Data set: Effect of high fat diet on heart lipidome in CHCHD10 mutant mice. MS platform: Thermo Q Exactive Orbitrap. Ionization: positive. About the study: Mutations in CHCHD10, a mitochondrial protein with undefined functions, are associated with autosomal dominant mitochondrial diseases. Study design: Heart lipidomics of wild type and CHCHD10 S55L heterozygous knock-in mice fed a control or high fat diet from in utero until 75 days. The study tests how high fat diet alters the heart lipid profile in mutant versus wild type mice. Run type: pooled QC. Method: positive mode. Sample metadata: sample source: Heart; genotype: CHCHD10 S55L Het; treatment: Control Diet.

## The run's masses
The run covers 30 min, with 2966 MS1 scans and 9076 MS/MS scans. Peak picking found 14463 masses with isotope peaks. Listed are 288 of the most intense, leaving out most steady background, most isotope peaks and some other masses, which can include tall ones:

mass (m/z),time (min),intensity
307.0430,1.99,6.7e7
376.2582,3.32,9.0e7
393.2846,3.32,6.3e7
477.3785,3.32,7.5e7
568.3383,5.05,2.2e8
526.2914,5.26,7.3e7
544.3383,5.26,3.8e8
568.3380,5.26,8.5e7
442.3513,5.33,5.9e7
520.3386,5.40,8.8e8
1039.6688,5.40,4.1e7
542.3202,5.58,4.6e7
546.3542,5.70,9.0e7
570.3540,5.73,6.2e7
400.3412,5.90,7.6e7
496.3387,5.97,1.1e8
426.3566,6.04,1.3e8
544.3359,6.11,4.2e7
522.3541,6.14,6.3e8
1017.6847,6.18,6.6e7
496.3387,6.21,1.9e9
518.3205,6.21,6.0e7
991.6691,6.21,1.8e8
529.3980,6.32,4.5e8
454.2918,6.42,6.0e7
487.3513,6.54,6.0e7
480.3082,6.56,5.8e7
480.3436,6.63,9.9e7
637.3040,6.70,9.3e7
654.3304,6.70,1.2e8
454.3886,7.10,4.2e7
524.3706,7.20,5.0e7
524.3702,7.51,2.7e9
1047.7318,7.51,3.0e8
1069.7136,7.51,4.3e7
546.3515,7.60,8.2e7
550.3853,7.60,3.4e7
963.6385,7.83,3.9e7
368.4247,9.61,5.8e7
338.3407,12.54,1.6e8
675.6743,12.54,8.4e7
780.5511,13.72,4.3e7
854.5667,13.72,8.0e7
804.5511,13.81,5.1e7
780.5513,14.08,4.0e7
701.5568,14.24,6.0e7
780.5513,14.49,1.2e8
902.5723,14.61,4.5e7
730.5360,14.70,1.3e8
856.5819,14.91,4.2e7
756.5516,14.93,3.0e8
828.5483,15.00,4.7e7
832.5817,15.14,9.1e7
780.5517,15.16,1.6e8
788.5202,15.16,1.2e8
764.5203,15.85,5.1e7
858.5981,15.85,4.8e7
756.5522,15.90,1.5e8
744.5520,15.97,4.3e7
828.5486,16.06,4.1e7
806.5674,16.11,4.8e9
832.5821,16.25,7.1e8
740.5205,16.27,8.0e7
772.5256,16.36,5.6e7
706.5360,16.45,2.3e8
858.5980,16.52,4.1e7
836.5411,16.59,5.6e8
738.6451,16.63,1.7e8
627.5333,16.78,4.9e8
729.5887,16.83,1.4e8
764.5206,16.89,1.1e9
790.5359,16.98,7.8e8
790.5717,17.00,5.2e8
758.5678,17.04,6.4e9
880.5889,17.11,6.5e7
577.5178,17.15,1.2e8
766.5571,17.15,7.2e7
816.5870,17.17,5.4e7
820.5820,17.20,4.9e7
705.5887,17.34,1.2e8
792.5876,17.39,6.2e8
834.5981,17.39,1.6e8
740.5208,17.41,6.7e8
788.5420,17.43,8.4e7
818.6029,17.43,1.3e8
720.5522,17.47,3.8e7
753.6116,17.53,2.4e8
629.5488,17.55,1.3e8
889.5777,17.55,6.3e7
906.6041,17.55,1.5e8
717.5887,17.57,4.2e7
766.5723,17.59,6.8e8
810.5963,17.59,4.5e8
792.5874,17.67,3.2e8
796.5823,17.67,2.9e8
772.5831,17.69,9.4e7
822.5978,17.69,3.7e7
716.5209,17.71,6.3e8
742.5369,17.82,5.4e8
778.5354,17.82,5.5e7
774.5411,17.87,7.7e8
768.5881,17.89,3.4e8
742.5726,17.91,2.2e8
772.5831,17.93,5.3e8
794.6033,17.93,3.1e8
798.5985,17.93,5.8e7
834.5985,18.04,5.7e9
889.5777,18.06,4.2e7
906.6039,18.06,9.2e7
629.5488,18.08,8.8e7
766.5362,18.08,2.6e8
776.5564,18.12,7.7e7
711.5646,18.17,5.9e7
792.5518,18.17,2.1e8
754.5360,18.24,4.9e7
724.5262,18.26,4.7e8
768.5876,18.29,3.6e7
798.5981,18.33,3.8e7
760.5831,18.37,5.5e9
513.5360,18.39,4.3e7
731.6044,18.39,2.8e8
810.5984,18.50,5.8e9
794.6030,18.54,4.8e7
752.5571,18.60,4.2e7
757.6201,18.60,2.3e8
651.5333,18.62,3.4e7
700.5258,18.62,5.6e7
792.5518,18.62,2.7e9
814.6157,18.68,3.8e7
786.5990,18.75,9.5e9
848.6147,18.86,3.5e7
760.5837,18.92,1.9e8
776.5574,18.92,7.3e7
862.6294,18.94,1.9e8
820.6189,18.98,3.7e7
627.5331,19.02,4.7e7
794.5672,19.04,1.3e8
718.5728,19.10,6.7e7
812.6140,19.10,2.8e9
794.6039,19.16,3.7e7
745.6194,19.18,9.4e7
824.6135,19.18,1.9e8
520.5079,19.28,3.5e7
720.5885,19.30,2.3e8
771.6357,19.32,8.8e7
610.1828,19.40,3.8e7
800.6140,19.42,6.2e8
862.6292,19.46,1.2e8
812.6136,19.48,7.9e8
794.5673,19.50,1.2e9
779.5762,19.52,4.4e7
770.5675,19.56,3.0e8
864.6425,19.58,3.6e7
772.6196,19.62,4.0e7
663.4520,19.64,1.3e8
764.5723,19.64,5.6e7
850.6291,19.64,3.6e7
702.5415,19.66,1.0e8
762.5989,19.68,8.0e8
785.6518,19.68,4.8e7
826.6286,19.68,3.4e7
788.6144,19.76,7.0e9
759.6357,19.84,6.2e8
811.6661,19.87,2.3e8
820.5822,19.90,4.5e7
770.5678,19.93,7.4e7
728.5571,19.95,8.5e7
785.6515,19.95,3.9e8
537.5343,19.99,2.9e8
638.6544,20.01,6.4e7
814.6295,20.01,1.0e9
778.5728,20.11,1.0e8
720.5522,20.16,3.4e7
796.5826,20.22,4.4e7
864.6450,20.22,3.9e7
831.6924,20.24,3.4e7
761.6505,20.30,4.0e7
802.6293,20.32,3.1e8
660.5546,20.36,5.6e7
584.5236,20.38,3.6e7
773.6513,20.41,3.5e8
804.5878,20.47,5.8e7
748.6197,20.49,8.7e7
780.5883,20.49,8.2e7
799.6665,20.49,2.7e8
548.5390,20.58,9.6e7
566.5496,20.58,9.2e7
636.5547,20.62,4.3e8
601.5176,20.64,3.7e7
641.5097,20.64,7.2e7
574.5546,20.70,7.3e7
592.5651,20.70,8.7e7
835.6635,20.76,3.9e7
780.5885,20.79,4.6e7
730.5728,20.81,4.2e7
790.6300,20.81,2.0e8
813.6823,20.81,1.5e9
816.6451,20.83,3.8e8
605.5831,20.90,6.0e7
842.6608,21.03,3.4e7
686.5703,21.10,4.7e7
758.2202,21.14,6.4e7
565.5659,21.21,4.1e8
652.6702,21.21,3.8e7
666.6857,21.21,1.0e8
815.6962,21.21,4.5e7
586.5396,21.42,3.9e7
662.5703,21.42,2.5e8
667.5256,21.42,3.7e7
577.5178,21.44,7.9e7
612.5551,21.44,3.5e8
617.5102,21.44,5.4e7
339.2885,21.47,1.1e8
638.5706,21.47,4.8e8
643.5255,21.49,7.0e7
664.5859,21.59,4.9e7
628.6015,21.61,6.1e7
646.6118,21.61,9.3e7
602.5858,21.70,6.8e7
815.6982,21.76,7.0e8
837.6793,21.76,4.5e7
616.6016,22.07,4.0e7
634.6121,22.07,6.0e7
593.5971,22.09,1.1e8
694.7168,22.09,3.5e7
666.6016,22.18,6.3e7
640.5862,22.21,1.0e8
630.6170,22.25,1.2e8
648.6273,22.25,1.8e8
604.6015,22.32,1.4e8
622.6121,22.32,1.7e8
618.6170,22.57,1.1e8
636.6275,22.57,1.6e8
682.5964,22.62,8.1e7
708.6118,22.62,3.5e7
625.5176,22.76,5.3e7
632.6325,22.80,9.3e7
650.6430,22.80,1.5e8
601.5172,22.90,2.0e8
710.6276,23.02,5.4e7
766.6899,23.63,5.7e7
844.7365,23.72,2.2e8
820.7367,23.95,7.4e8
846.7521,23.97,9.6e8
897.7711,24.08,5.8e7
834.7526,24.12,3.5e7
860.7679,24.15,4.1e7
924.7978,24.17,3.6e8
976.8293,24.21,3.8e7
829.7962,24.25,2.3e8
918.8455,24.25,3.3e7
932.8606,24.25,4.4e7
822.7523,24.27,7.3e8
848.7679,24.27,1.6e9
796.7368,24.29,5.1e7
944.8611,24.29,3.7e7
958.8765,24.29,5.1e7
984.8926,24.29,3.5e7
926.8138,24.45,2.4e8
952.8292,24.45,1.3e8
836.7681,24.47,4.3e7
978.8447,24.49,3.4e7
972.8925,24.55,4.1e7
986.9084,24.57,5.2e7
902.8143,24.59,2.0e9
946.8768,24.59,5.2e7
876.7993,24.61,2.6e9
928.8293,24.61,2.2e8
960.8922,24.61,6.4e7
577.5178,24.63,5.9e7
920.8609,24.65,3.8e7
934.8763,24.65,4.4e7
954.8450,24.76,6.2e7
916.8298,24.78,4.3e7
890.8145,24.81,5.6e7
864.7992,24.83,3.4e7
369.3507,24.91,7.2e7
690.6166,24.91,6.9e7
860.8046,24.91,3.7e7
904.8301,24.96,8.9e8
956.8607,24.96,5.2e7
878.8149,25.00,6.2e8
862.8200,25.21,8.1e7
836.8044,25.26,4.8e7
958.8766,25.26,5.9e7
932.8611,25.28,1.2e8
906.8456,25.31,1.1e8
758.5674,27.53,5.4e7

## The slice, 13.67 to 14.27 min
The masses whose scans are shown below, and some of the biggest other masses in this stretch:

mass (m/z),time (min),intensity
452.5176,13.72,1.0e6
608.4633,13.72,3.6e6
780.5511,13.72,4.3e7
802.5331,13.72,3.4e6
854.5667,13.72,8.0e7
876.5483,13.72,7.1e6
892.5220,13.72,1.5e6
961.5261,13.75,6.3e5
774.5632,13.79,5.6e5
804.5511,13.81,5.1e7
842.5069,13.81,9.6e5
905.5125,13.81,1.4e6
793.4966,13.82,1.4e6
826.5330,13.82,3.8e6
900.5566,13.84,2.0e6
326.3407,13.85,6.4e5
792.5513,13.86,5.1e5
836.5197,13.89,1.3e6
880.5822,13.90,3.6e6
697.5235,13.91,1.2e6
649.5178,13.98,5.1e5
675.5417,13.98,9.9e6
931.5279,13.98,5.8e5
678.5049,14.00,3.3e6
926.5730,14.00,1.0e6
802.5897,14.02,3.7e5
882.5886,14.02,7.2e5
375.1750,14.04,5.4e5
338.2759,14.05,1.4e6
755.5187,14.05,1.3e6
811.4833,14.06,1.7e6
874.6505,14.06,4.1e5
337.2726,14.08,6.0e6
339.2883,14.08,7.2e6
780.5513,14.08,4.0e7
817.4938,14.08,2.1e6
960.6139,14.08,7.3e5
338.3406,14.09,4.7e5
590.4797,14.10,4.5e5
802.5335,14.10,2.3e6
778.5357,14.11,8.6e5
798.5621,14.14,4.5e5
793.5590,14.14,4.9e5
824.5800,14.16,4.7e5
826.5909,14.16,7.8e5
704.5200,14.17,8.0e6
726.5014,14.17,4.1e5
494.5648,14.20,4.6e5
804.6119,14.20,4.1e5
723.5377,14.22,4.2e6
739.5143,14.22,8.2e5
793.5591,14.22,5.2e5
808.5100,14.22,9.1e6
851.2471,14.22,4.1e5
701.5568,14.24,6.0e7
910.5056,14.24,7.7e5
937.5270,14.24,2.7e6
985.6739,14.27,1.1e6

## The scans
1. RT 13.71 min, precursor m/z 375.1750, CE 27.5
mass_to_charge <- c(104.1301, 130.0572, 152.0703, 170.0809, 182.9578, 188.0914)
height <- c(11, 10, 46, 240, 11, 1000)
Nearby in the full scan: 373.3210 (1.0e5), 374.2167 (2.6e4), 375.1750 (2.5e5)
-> Ion formula C16H27N2O8+; adduct and structure open.
Assigned peaks:
188.0914 C8H14NO4+ (loss of C8H13NO4)
170.0809 C8H12NO3+
152.0703 C8H10NO2+

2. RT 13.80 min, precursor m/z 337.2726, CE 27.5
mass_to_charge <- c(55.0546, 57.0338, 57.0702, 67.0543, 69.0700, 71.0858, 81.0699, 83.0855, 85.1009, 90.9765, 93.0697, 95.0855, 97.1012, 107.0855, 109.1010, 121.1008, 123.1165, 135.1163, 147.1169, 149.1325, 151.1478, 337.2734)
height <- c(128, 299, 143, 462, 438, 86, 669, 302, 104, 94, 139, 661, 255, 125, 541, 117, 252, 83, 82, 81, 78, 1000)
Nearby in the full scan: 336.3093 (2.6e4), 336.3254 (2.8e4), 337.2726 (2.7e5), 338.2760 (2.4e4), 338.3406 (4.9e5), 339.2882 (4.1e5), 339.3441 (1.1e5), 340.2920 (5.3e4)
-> Ion formula C21H37O3+; adduct and structure open.
Assigned peaks:
337.2734 precursor
151.1478 C11H19+ (loss of C10H18O3)
149.1325 C11H17+ (loss of C10H20O3)
147.1169 C11H15+ (loss of C10H22O3)
135.1163 C10H15+
123.1165 C9H15+
121.1008 C9H13+
109.1010 C8H13+
107.0855 C8H11+
97.1012 C7H13+
95.0855 C7H11+
93.0697 C7H9+
85.1009 C6H13+
83.0855 C6H11+
81.0699 C6H9+
71.0858 C5H11+
69.0700 C5H9+
67.0543 C5H7+
57.0702 C4H9+
57.0338 C3H5O+
55.0546 C4H7+

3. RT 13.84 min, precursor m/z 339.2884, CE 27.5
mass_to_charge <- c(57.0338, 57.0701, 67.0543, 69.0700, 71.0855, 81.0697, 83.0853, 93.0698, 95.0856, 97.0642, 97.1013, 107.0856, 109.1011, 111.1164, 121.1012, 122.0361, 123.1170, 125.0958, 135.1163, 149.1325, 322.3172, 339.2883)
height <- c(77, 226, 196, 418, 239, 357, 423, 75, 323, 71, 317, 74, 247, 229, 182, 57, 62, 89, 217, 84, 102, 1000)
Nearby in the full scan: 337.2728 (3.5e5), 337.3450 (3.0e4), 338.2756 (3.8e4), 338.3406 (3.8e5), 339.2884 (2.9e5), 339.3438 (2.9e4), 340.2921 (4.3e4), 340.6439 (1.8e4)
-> Ion formula C21H39O3+; adduct and structure open. Class: Glycerolipids.
Assigned peaks:
339.2883 precursor
149.1325 C11H17+ (loss of C10H22O3)
135.1163 C10H15+
125.0958 C8H13O+
123.1170 C9H15+
121.1012 C9H13+
111.1164 C8H15+
109.1011 C8H13+
107.0856 C8H11+
97.1013 C7H13+
97.0642 C6H9O+
95.0856 C7H11+
93.0698 C7H9+
83.0853 C6H11+
81.0697 C6H9+
71.0855 C5H11+
69.0700 C5H9+
67.0543 C5H7+
57.0701 C4H9+
57.0338 C3H5O+

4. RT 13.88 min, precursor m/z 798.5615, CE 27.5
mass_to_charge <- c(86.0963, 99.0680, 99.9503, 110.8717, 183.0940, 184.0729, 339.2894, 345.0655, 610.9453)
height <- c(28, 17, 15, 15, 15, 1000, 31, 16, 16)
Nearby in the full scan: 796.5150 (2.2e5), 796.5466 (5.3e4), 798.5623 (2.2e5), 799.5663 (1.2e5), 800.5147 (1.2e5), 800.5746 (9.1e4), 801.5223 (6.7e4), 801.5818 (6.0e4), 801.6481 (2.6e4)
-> Ion C44H81NO9P+, likely [M+H]+ of C44H80NO9P; structure open. Class: Glycerophospholipids.

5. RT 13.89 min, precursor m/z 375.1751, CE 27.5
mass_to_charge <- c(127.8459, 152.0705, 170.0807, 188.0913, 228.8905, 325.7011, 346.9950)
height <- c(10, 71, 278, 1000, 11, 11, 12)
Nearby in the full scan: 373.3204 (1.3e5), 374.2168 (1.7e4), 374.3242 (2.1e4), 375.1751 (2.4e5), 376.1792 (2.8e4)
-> Ion formula C16H27N2O8+; adduct and structure open.
Assigned peaks:
188.0913 C8H14NO4+ (loss of C8H13NO4)
170.0807 C8H12NO3+
152.0705 C8H10NO2+

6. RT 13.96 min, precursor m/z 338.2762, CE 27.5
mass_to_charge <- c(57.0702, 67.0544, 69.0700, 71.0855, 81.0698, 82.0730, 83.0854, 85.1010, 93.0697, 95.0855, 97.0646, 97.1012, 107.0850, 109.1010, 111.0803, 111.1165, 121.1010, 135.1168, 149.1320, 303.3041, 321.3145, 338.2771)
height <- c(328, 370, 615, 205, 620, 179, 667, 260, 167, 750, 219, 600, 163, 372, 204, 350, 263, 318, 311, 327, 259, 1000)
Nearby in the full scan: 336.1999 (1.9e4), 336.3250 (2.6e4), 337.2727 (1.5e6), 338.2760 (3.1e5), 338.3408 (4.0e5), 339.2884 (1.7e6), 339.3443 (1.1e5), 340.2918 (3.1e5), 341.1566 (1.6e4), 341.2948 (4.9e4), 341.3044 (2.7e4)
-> Tentatively the lipid MG 18:2 (C21H38O4, [M+H-H2O]+). The selected precursor is its M+1 isotope peak. The spectrum may be mixed.

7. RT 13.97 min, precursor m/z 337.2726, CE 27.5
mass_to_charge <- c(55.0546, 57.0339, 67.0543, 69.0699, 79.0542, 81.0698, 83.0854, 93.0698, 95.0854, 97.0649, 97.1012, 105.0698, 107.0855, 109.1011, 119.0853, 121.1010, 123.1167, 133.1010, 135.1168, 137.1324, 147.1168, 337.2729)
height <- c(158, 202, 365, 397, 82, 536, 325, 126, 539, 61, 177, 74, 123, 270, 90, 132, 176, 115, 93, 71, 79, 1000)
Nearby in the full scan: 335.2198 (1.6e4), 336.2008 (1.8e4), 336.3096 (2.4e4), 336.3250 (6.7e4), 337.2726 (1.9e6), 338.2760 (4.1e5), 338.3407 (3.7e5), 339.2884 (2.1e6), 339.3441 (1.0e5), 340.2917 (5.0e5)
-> Ion formula C21H37O3+; adduct and structure open.
Assigned peaks:
337.2729 precursor
147.1168 C11H15+ (loss of C10H22O3)
137.1324 C10H17+
135.1168 C10H15+
133.1010 C10H13+
123.1167 C9H15+
121.1010 C9H13+
119.0853 C9H11+
109.1011 C8H13+
107.0855 C8H11+
105.0698 C8H9+
97.1012 C7H13+
97.0649 C6H9O+
95.0854 C7H11+
93.0698 C7H9+
83.0854 C6H11+
81.0698 C6H9+
79.0542 C6H7+
69.0699 C5H9+
67.0543 C5H7+
57.0339 C3H5O+
55.0546 C4H7+

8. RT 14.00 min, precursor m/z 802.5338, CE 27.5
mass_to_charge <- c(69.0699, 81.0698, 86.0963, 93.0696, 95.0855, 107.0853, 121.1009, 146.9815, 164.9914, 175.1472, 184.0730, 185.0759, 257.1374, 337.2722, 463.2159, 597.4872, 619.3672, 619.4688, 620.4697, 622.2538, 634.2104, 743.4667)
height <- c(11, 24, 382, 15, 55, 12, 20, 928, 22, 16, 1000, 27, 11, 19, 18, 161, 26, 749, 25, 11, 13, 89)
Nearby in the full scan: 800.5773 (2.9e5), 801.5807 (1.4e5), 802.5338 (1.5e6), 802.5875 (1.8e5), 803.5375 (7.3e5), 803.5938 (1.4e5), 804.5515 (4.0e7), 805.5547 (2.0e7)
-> Tentative composition C44H78NNaO8P+. Class: Glycerophospholipids.
Assigned peaks:
597.4872 C39H65O4+
146.9815 C2H5NaO4P+
95.0855 C7H11+
86.0963 C5H12N+

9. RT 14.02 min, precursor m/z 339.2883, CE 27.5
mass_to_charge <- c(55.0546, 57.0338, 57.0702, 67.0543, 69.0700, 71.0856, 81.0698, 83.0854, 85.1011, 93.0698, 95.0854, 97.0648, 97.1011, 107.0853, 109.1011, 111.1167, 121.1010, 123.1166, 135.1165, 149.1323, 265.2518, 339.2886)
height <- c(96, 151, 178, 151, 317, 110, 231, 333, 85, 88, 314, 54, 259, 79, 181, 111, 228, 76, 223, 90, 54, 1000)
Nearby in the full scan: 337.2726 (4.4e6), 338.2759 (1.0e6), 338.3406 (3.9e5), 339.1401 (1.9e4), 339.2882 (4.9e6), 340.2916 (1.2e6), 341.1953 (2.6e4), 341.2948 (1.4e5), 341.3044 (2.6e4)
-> Ion formula C21H39O3+; adduct and structure open. Class: Glycerolipids.
Assigned peaks:
339.2886 precursor
265.2518 C18H33O+ (loss of C3H6O2)
149.1323 C11H17+ (loss of C10H22O3)
135.1165 C10H15+
123.1166 C9H15+
121.1010 C9H13+
111.1167 C8H15+
109.1011 C8H13+
107.0853 C8H11+
97.1011 C7H13+
97.0648 C6H9O+
95.0854 C7H11+
93.0698 C7H9+
85.1011 C6H13+
83.0854 C6H11+
81.0698 C6H9+
71.0856 C5H11+
69.0700 C5H9+
67.0543 C5H7+
57.0702 C4H9+
57.0338 C3H5O+
55.0546 C4H7+

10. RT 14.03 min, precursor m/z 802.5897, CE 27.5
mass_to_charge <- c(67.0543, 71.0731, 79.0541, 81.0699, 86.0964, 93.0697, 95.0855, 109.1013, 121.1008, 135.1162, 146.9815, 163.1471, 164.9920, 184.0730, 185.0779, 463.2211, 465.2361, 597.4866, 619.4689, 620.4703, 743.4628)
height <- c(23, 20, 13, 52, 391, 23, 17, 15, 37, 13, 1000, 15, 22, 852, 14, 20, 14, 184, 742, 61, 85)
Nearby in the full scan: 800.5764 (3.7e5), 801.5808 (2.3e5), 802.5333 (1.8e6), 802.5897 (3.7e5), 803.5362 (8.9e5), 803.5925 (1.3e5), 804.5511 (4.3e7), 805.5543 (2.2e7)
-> Low-mass fragments fit 86.0964 C5H12N+, 81.0699 C6H9+. The spectrum may be mixed.

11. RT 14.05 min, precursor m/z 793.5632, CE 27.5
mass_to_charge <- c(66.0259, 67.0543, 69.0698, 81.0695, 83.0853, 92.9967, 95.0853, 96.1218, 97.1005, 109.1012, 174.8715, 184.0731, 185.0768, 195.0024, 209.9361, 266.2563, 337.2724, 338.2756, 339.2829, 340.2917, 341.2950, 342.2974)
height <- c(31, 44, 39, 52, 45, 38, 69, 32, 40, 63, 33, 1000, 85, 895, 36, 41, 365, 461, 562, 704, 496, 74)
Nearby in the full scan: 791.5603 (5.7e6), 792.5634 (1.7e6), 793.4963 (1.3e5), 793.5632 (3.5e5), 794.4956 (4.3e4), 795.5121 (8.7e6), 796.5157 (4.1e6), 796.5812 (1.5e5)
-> Low-mass fragments fit 109.1012 C8H13+, 95.0853 C7H11+, 81.0695 C6H9+.

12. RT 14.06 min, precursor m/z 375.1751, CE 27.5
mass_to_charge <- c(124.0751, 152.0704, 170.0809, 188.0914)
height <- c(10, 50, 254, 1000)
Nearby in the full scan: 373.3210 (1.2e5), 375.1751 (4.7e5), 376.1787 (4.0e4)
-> Ion formula C16H27N2O8+; adduct and structure open.
Assigned peaks:
188.0914 C8H14NO4+ (loss of C8H13NO4)
170.0809 C8H12NO3+
152.0704 C8H10NO2+

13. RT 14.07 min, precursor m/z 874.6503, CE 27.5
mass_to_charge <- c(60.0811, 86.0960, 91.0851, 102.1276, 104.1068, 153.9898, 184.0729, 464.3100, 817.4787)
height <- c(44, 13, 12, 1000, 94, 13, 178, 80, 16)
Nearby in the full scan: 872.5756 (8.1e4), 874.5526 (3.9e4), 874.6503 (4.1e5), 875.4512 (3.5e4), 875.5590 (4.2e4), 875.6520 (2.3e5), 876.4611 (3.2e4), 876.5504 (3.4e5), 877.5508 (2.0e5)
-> Low-mass fragments fit 104.1068 C5H14NO+, 102.1276 C6H16N+.

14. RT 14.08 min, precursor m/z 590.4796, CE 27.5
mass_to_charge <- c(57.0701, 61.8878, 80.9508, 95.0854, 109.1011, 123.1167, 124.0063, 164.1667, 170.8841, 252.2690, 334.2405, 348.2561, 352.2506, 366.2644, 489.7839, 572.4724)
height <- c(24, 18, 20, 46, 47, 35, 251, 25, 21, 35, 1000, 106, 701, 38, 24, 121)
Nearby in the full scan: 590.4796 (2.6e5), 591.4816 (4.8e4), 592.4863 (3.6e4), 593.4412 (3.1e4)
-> Level 3: C33H67NO5S | [M+H]+ | CCCCCCCCCCCCCCCC(O)C(CS(=O)(=O)O)NC(=O)CCCCCCCCCCCCCC or isomer The spectrum does not place double bonds or branches.
Assigned peaks:
352.2506 C17H38NO4S+
348.2561 C18H38NO3S+
334.2405 C17H36NO3S+
252.2690 C17H34N+
124.0063 C2H6NO3S+
123.1167 C9H15+
109.1011 C8H13+
95.0854 C7H11+

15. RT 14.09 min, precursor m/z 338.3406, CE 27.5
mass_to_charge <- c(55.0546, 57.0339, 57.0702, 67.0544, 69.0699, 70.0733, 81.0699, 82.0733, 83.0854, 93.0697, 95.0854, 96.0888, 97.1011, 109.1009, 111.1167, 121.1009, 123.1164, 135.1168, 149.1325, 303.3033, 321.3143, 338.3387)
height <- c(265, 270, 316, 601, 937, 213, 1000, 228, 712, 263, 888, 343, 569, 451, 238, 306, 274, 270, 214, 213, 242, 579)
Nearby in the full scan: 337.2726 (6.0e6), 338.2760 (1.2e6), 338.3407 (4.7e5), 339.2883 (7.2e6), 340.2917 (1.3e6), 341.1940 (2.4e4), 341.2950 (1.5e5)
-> Level 3: C22H43NO | [M+H]+ | FA 22:1 amide or isomer. Class: fatty acid amide.
Assigned peaks:
338.3387 precursor
149.1325 C11H17+
135.1168 C10H15+
123.1164 C9H15+
121.1009 C9H13+
111.1167 C8H15+
109.1009 C8H13+
97.1011 C7H13+
95.0854 C7H11+
93.0697 C7H9+
83.0854 C6H11+
81.0699 C6H9+
69.0699 C5H9+
67.0544 C5H7+
57.0702 C4H9+
57.0339 C3H5O+
55.0546 C4H7+

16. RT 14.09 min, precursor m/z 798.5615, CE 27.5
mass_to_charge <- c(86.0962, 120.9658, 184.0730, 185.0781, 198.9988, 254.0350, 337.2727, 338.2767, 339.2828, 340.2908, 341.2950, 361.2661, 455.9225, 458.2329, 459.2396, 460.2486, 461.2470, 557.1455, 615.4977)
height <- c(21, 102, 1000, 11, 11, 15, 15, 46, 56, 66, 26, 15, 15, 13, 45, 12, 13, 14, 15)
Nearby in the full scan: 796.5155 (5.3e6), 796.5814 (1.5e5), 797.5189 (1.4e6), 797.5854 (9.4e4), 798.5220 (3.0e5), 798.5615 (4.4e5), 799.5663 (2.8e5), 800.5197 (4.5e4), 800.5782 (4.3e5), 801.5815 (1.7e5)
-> [M+H]+ of PC 36:4;O, C44H80NO9P.

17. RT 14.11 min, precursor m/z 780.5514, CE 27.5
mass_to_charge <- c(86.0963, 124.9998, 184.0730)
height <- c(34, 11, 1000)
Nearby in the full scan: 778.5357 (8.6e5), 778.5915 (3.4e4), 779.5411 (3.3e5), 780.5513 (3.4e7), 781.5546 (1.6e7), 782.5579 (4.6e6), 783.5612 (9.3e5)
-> Ion C44H79NO8P+, likely [M+H]+ of C44H78NO8P; structure open. Class: Glycerophospholipids.

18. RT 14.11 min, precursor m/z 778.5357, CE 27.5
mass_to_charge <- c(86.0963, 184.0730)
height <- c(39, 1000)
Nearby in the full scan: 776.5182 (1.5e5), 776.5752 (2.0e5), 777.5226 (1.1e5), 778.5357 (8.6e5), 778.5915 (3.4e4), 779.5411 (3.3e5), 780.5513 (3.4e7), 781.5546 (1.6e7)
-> Ion formula C44H77NO8P+; adduct and structure open.

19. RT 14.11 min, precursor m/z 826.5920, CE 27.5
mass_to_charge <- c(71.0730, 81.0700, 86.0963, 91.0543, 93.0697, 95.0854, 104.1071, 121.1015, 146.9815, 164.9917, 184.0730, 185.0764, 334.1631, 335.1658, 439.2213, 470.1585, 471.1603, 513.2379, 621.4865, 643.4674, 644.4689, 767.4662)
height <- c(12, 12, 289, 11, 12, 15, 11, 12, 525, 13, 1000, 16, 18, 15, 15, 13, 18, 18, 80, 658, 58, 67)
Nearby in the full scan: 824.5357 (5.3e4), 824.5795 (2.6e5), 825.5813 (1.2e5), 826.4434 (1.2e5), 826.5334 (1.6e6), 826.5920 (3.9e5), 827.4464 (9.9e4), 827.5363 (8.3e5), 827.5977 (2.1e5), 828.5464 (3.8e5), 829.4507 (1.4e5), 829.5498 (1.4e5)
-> Probably PC 38:4;O, C46H84NO9P, as [M+H]+. The spectrum may be mixed.
Assigned peaks:
643.4674 C36H68O7P+ (loss of C10H17NO2)
86.0963 C5H12N+

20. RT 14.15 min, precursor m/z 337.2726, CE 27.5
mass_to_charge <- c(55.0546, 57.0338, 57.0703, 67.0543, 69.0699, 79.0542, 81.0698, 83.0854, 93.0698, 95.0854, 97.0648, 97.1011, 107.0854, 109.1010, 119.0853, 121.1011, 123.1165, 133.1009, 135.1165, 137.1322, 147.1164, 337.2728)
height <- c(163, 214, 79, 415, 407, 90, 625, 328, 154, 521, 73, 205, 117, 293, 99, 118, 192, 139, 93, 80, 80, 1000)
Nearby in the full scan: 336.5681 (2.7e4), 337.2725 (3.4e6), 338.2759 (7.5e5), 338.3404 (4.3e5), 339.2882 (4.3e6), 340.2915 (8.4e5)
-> Ion formula C21H37O3+; adduct and structure open.
Assigned peaks:
337.2728 precursor
147.1164 C11H15+ (loss of C10H22O3)
137.1322 C10H17+
135.1165 C10H15+
133.1009 C10H13+
123.1165 C9H15+
121.1011 C9H13+
119.0853 C9H11+
109.1010 C8H13+
107.0854 C8H11+
97.1011 C7H13+
97.0648 C6H9O+
95.0854 C7H11+
93.0698 C7H9+
83.0854 C6H11+
81.0698 C6H9+
79.0542 C6H7+
69.0699 C5H9+
67.0543 C5H7+
57.0703 C4H9+
57.0338 C3H5O+
55.0546 C4H7+

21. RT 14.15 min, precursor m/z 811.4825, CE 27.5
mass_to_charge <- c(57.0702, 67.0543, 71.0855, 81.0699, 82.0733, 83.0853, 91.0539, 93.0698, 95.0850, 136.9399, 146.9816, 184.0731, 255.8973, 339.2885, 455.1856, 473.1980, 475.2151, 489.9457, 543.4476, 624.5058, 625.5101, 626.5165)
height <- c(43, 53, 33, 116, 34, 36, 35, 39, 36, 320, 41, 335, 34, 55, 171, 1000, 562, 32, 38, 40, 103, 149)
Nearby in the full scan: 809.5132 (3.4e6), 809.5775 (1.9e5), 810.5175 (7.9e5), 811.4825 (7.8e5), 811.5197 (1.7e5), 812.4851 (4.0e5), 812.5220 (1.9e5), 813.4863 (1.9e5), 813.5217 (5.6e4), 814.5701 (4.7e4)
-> Low-mass fragments fit 81.0699 C6H9+, 67.0543 C5H7+.

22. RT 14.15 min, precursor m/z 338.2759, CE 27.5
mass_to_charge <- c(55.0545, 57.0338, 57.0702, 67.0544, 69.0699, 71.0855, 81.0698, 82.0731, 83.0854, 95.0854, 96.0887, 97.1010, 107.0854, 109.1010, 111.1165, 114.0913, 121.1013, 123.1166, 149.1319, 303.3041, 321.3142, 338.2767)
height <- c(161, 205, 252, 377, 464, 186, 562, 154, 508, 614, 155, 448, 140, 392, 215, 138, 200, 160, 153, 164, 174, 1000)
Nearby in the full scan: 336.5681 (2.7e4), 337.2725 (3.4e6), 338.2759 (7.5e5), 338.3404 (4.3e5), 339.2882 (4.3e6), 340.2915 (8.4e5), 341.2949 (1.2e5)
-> Tentatively the lipid MG 18:2 (C21H38O4, [M+H-H2O]+). The selected precursor is its M+1 isotope peak.

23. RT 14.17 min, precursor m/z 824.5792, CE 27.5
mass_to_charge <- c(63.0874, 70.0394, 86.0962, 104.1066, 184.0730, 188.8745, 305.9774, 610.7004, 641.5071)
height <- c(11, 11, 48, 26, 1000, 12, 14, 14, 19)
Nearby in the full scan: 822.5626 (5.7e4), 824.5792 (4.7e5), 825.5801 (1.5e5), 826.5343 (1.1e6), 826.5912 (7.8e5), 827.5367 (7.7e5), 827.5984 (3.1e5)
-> Probably PC 38:5;O, C46H82NO9P, as [M+H]+.
Assigned peaks:
86.0962 C5H12N+

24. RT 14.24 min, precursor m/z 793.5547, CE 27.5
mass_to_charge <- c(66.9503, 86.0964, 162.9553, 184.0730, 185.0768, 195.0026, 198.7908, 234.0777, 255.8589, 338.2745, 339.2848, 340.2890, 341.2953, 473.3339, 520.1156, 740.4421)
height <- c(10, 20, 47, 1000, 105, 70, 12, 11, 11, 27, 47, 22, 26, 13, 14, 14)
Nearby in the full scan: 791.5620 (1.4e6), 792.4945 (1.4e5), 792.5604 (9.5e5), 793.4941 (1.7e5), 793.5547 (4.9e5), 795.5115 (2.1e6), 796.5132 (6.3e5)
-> Tentative composition C45H79NO8P+.

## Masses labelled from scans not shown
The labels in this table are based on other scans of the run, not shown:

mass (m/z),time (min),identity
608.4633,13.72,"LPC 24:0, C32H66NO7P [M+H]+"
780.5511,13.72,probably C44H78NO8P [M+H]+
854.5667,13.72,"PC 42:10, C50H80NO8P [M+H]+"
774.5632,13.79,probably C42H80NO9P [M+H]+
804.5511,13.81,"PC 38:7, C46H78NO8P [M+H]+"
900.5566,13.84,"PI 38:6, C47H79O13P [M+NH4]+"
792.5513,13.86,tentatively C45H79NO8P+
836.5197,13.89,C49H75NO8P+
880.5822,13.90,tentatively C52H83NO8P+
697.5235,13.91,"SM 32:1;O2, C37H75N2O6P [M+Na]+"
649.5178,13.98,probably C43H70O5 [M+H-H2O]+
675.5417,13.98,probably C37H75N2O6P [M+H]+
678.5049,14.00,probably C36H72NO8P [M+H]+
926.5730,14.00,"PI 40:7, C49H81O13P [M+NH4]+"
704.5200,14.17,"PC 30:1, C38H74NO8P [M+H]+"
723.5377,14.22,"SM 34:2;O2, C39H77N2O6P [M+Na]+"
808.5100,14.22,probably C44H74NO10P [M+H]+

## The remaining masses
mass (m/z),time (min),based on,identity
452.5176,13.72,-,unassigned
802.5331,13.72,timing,probably [M+Na]+ of the molecule that gives 780.5511 (C44H78NO8P)
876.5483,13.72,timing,probably [M+Na]+ of the molecule that gives 854.5667 (PC 42:10)
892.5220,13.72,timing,probably [M+K]+ of the molecule that gives 854.5667 (PC 42:10)
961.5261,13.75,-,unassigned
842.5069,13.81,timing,probably [M+K]+ of the molecule that gives 804.5511 (PC 38:7)
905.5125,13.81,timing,probably [M+Na]+ of the molecule that gives 900.5566 (PI 38:6)
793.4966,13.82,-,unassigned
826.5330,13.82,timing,probably [M+Na]+ of the molecule that gives 804.5511 (PC 38:7)
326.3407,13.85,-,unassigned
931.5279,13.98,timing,probably [M+Na]+ of the molecule that gives 926.5730 (PI 40:7)
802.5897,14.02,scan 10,unassigned
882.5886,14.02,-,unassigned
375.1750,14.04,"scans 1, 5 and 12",C16H27N2O8+
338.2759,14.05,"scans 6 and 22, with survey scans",probably an isotope peak of 337.2726
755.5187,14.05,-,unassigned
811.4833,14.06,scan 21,unassigned
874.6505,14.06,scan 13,unassigned
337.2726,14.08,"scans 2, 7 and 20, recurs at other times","C21H37O3+ (perhaps background, or a peak's tail)"
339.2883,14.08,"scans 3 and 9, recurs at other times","C21H39O3+ (perhaps background, or a peak's tail)"
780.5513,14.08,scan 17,probably C44H78NO8P [M+H]+
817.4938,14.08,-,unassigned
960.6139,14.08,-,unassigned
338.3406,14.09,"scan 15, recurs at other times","tentatively FA 22:1 amide or an isomer, C22H43NO [M+H]+, usually a lab contaminant (perhaps background, or a peak's tail)"
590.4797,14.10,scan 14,"tentatively CCCCCCCCCCCCCCCC(O)C(CS(=O)(=O)O)NC(=O)CCCCCCCCCCCCCC or an isomer, C33H67NO5S [M+H]+"
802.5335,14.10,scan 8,tentatively C44H78NNaO8P+
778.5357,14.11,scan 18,C44H77NO8P+
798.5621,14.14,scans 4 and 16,"PC 36:4;O, C44H80NO9P [M+H]+"
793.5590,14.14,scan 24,perhaps an isotope peak of C45H79NO8P+
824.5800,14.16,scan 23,"likely PC 38:5;O, C46H82NO9P [M+H]+"
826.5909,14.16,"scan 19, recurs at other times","likely PC 38:4;O, C46H84NO9P [M+H]+ (the spectrum may be mixed) (perhaps background, or a peak's tail)"
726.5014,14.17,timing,probably [M+Na]+ of the molecule that gives 704.5200 (PC 30:1)
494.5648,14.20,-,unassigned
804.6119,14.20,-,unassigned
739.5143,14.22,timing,probably [M+K]+ of the molecule that gives 723.5377 (SM 34:2;O2)
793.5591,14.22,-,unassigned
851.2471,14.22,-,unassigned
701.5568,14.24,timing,probably [M+H]+ of the molecule that gives 723.5377 (SM 34:2;O2)
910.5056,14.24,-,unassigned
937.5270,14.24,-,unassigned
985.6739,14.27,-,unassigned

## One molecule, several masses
- At 13.72 min, 3 masses probably come from one molecule, PC 42:10 (C50H80NO8P): 854.5667 [M+H]+, 876.5483 [M+Na]+ and 892.5220 [M+K]+.
- At 13.72 min, 2 masses probably come from one molecule, C44H78NO8P: 780.5511 [M+H]+ and 802.5331 [M+Na]+.
- At 13.81 min, 3 masses probably come from one molecule, PC 38:7 (C46H78NO8P): 804.5511 [M+H]+, 826.5330 [M+Na]+ and 842.5069 [M+K]+.
- At 13.84 min, 2 masses probably come from one molecule, PI 38:6 (C47H79O13P): 900.5566 [M+NH4]+ and 905.5125 [M+Na]+.
- At 14.00 min, 2 masses probably come from one molecule, PI 40:7 (C49H81O13P): 926.5730 [M+NH4]+ and 931.5279 [M+Na]+.
- At 14.17 min, 2 masses probably come from one molecule, PC 30:1 (C38H74NO8P): 704.5200 [M+H]+ and 726.5014 [M+Na]+.
- At 14.22 min, 3 masses probably come from one molecule, SM 34:2;O2 (C39H77N2O6P): 723.5377 [M+Na]+, 701.5568 [M+H]+ and 739.5143 [M+K]+.